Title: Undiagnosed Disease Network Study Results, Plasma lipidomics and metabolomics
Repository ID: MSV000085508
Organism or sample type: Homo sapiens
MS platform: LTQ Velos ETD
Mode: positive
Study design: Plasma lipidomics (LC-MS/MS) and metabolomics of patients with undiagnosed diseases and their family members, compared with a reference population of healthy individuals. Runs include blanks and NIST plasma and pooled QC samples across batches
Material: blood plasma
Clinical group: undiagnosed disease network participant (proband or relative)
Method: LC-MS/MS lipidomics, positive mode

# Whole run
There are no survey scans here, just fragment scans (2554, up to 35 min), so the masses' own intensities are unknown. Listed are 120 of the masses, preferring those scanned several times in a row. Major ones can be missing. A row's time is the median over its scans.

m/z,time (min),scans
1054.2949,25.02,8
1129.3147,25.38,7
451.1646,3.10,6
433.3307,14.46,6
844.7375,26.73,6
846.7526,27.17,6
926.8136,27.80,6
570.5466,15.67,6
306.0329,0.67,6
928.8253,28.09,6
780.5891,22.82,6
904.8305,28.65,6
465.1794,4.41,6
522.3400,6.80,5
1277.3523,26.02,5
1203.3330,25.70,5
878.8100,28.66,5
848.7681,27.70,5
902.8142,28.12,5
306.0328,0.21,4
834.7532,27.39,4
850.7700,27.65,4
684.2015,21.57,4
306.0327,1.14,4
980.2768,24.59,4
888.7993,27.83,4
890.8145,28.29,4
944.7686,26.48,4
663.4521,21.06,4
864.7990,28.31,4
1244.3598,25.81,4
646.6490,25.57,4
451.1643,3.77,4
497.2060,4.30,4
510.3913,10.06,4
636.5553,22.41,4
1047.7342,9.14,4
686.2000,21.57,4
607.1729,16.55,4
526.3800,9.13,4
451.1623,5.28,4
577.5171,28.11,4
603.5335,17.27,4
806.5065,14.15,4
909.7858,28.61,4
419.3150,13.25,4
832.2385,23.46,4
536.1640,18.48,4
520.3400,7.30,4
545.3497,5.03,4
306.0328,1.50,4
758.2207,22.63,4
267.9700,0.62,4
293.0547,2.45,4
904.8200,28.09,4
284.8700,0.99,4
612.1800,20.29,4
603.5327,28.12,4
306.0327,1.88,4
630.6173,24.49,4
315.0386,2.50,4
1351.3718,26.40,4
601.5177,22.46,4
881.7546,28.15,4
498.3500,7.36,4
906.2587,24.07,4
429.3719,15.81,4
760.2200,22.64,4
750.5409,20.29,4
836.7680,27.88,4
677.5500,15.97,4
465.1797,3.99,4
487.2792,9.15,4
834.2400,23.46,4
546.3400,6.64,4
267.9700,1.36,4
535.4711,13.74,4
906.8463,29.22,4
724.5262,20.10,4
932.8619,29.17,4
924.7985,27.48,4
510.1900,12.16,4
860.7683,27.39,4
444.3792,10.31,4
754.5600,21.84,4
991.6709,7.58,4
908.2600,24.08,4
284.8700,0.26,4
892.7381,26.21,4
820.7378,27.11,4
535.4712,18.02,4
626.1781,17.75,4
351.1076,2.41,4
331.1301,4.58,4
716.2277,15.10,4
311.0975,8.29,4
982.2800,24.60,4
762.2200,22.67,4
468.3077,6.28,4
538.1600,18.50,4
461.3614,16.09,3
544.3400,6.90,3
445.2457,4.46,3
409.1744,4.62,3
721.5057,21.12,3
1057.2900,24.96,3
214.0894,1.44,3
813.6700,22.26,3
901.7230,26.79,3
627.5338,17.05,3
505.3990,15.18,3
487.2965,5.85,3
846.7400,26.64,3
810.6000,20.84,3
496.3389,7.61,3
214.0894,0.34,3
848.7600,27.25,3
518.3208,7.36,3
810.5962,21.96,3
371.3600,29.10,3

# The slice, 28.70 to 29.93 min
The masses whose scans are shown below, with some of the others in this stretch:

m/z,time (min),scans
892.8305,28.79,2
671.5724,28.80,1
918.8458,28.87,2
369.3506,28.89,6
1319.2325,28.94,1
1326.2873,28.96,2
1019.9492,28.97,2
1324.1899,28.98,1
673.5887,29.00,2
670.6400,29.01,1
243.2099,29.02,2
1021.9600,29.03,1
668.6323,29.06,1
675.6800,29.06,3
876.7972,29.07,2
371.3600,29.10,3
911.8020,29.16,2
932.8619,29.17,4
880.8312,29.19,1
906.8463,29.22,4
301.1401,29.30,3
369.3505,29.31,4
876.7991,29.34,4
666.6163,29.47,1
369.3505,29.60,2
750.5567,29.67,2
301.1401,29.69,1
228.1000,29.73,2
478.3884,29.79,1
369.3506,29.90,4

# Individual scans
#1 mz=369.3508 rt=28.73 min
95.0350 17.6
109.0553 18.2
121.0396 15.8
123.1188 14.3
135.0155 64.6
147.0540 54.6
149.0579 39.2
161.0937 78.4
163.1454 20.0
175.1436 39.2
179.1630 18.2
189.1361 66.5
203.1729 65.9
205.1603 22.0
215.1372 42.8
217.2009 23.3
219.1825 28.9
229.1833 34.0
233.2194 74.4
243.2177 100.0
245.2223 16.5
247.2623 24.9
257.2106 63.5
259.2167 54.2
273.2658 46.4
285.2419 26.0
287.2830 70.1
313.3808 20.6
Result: Ion formula C27H45+; adduct and structure open. This scan alone may not settle the call. Much of the strong signal is not assigned to this ion.

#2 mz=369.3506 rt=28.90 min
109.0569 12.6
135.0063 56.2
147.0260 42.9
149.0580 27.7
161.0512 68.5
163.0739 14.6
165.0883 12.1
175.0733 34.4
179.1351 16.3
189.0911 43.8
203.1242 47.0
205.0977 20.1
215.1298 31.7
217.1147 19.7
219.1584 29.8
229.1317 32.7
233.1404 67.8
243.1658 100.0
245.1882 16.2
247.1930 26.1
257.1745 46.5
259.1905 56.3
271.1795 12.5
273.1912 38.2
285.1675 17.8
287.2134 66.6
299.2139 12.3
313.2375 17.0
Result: Ion formula C27H45+; adduct and structure open. This scan alone may not settle the call. Much of the strong signal is not assigned to this ion.

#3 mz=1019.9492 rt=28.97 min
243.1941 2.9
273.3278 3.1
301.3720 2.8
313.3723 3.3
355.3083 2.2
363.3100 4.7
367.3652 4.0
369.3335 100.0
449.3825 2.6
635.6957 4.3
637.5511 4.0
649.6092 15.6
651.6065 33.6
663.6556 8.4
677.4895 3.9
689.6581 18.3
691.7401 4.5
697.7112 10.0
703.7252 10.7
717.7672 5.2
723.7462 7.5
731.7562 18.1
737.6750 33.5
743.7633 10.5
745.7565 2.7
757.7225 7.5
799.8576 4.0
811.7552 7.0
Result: Best ion formula, uncertain: C72H123O2+. This scan alone may not settle the call. Much of the strong signal is not assigned to this ion.

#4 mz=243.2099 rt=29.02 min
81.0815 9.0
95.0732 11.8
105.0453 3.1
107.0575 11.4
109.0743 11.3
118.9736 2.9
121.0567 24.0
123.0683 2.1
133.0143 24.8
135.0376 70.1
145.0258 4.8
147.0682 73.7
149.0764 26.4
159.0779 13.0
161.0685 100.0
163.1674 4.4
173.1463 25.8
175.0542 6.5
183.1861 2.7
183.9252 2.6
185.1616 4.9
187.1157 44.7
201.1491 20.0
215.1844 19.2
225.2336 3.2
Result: Ion formula C18H27+; adduct and structure open. This scan alone may not settle the call. Much of the strong signal is not assigned to this ion.

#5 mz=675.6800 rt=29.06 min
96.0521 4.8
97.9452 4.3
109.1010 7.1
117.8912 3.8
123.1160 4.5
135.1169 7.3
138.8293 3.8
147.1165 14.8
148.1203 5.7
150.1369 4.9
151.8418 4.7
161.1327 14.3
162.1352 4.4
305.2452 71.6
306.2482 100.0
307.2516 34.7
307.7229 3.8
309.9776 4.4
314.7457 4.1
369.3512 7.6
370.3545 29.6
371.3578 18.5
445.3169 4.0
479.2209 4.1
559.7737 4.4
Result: By mass alone: 161.1327 C12H17+, 147.1165 C11H15+, 135.1169 C10H15+, 109.1010 C8H13+.

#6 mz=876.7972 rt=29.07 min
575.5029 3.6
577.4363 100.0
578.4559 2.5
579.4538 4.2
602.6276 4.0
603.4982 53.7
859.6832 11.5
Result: Ion formula C55H106NO6+; adduct and structure open. This scan alone may not settle the call. Much of the strong signal is not assigned to this ion.

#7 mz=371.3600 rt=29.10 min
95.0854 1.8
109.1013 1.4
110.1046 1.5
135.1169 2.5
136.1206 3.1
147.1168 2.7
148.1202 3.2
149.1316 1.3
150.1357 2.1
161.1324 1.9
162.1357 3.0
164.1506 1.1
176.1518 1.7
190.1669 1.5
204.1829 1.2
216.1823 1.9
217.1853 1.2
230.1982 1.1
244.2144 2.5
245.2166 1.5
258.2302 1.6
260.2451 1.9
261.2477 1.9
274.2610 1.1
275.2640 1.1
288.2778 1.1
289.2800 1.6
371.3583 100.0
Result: By mass alone: 161.1324 C12H17+, 149.1316 C11H17+, 147.1168 C11H15+, 135.1169 C10H15+, 109.1013 C8H13+, 95.0854 C7H11+.

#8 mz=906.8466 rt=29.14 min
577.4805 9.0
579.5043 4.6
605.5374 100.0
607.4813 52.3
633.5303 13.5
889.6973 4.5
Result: Best ion formula, uncertain: C57H112NO6+. This scan alone may not settle the call. Confidence 0.73.
Annotated peaks: 605.5374 C38H71NO4+•

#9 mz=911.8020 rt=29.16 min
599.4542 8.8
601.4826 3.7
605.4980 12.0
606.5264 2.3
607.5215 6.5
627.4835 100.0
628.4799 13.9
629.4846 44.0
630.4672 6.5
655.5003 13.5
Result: Ion formula C57H108NaO6+; adduct and structure open. This scan alone may not settle the call. Much of the strong signal is not assigned to this ion.

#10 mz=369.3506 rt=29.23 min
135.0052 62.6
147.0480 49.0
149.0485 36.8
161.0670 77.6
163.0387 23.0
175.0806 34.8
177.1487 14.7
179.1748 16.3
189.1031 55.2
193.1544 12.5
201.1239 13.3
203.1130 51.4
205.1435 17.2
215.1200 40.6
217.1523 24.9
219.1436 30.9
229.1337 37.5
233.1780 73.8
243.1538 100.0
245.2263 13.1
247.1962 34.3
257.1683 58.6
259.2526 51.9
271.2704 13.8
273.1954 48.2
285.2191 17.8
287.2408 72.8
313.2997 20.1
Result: Ion formula C27H45+; adduct and structure open. This scan alone may not settle the call. Much of the strong signal is not assigned to this ion.

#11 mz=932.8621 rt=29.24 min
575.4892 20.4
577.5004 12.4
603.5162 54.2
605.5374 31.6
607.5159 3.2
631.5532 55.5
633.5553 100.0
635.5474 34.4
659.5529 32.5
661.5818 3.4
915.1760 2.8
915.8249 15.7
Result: Ion formula C59H114NO6+; adduct and structure open. This scan alone may not settle the call.

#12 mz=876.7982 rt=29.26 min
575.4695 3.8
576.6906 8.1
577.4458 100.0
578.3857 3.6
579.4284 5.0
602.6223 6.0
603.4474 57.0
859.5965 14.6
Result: Ion formula C55H106NO6+; adduct and structure open. This scan alone may not settle the call. Much of the strong signal is not assigned to this ion.

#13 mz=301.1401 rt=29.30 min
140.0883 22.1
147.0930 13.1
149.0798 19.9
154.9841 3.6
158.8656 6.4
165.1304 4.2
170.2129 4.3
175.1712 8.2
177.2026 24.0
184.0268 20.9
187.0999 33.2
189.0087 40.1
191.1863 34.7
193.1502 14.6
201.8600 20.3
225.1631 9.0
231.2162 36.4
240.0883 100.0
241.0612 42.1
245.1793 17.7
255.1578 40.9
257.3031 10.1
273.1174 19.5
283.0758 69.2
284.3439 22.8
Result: Best ion formula, uncertain: C16H22NaO4+. This scan alone may not settle the call.

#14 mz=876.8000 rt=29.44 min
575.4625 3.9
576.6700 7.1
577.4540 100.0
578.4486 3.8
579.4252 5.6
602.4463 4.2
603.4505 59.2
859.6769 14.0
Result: Ion formula C55H106NO6+; adduct and structure open. This scan alone may not settle the call. Much of the strong signal is not assigned to this ion.

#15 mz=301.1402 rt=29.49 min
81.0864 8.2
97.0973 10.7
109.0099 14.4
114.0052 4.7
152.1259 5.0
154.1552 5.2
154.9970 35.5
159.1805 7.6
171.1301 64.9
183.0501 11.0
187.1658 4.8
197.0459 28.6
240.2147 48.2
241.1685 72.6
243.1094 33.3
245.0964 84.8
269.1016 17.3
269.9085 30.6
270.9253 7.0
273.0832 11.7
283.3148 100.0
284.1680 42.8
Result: Best ion formula, uncertain: C16H22NaO4+. This scan alone may not settle the call. Much of the strong signal is not assigned to this ion.

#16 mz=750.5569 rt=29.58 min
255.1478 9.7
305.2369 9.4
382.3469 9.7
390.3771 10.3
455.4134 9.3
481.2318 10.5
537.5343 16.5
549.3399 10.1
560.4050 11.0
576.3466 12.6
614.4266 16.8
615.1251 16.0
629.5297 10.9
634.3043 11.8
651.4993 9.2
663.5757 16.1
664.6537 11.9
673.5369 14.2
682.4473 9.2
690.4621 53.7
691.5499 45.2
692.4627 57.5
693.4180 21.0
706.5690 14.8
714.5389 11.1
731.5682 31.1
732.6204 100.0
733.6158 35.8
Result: Losses from the precursor: 2 H2O to 714.5389, CO2 to 706.5690.

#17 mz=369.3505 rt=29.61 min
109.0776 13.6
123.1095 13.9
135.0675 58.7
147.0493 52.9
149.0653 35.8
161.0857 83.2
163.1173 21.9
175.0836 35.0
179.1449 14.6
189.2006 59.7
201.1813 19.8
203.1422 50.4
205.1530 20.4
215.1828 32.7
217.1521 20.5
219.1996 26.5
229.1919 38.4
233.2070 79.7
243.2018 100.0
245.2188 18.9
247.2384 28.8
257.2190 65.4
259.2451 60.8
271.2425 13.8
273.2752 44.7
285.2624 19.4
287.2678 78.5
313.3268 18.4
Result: Ion formula C27H45+; adduct and structure open. This scan alone may not settle the call. Much of the strong signal is not assigned to this ion.

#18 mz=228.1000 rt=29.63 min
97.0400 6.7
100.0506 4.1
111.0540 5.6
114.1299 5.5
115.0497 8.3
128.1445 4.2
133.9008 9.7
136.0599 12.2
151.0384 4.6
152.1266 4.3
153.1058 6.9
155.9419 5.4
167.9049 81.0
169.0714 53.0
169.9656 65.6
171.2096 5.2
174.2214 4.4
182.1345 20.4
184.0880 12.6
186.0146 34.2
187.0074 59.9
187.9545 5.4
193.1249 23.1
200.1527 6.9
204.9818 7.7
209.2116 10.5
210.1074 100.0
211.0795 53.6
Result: By mass alone: 97.0400 C4H5N2O+.

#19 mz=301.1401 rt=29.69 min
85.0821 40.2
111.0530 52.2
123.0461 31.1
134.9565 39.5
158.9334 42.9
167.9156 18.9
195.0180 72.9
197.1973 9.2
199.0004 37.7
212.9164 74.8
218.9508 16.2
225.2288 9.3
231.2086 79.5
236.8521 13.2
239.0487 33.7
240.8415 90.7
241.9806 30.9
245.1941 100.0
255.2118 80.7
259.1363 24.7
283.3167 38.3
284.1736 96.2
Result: Best ion formula, uncertain: C16H22NaO4+. This scan alone may not settle the call.

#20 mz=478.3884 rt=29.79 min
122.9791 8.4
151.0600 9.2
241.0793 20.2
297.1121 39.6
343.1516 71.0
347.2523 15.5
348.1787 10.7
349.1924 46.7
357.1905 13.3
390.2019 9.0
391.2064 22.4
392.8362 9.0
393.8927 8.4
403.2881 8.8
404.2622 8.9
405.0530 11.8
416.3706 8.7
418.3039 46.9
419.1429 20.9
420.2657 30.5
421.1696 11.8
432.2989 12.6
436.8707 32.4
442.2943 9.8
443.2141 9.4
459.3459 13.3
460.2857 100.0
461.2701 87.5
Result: Best ion formula, uncertain: C29H52NO4+. Much of the strong signal is not assigned to this ion.

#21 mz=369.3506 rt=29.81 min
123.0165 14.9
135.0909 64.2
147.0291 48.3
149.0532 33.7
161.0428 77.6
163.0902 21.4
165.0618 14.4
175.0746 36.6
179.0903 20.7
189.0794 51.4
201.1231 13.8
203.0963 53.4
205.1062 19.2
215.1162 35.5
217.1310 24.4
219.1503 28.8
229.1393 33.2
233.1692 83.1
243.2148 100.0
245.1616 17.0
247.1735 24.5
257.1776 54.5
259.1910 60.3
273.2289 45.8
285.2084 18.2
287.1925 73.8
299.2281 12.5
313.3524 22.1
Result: Best ion formula, uncertain: C27H45+. This scan alone may not settle the call. Much of the strong signal is not assigned to this ion.

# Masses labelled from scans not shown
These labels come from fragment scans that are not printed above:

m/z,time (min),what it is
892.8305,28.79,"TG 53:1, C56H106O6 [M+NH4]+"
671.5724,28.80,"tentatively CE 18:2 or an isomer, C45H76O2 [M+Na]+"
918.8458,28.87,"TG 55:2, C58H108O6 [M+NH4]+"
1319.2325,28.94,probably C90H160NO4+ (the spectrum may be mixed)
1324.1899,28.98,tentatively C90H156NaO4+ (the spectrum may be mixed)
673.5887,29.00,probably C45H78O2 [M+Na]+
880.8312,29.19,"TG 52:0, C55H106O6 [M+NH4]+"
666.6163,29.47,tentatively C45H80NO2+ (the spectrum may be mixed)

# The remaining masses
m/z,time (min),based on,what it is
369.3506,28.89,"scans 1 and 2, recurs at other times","probably C27H45+ (the spectrum may be mixed) (perhaps background, or a peak's tail)"
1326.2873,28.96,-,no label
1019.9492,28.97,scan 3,tentatively C72H123O2+ (the spectrum may be mixed)
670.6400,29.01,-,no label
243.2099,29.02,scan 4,probably C18H27+ (the spectrum may be mixed)
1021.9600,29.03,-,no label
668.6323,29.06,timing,probably [M+NH4]+ of the molecule that gives 673.5887 (C45H78O2)
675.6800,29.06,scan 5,no label
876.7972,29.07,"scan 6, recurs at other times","probably C55H106NO6+ (the spectrum may be mixed) (perhaps background, or a peak's tail)"
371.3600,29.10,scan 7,no label
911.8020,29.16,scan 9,probably C57H108NaO6+ (the spectrum may be mixed)
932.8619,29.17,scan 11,probably C59H114NO6+
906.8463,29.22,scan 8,tentatively C57H112NO6+
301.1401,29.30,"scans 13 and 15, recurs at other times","tentatively C16H22NaO4+ (perhaps background, or a peak's tail)"
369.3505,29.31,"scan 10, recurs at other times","probably C27H45+ (the spectrum may be mixed) (perhaps background, or a peak's tail)"
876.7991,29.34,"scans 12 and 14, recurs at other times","probably C55H106NO6+ (the spectrum may be mixed) (perhaps background, or a peak's tail)"
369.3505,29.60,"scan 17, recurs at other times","probably C27H45+ (the spectrum may be mixed) (perhaps background, or a peak's tail)"
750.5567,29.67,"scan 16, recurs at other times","no label (perhaps background, or a peak's tail)"
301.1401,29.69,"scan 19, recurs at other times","tentatively C16H22NaO4+ (perhaps background, or a peak's tail)"
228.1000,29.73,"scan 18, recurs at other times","no label (perhaps background, or a peak's tail)"
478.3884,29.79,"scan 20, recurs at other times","tentatively C29H52NO4+ (the spectrum may be mixed) (perhaps background, or a peak's tail)"
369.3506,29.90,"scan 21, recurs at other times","tentatively C27H45+ (the spectrum may be mixed) (perhaps background, or a peak's tail)"

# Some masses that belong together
- At 29.00 min, 2 masses probably come from one molecule, C45H78O2: 673.5887 [M+Na]+ and 668.6323 [M+NH4]+.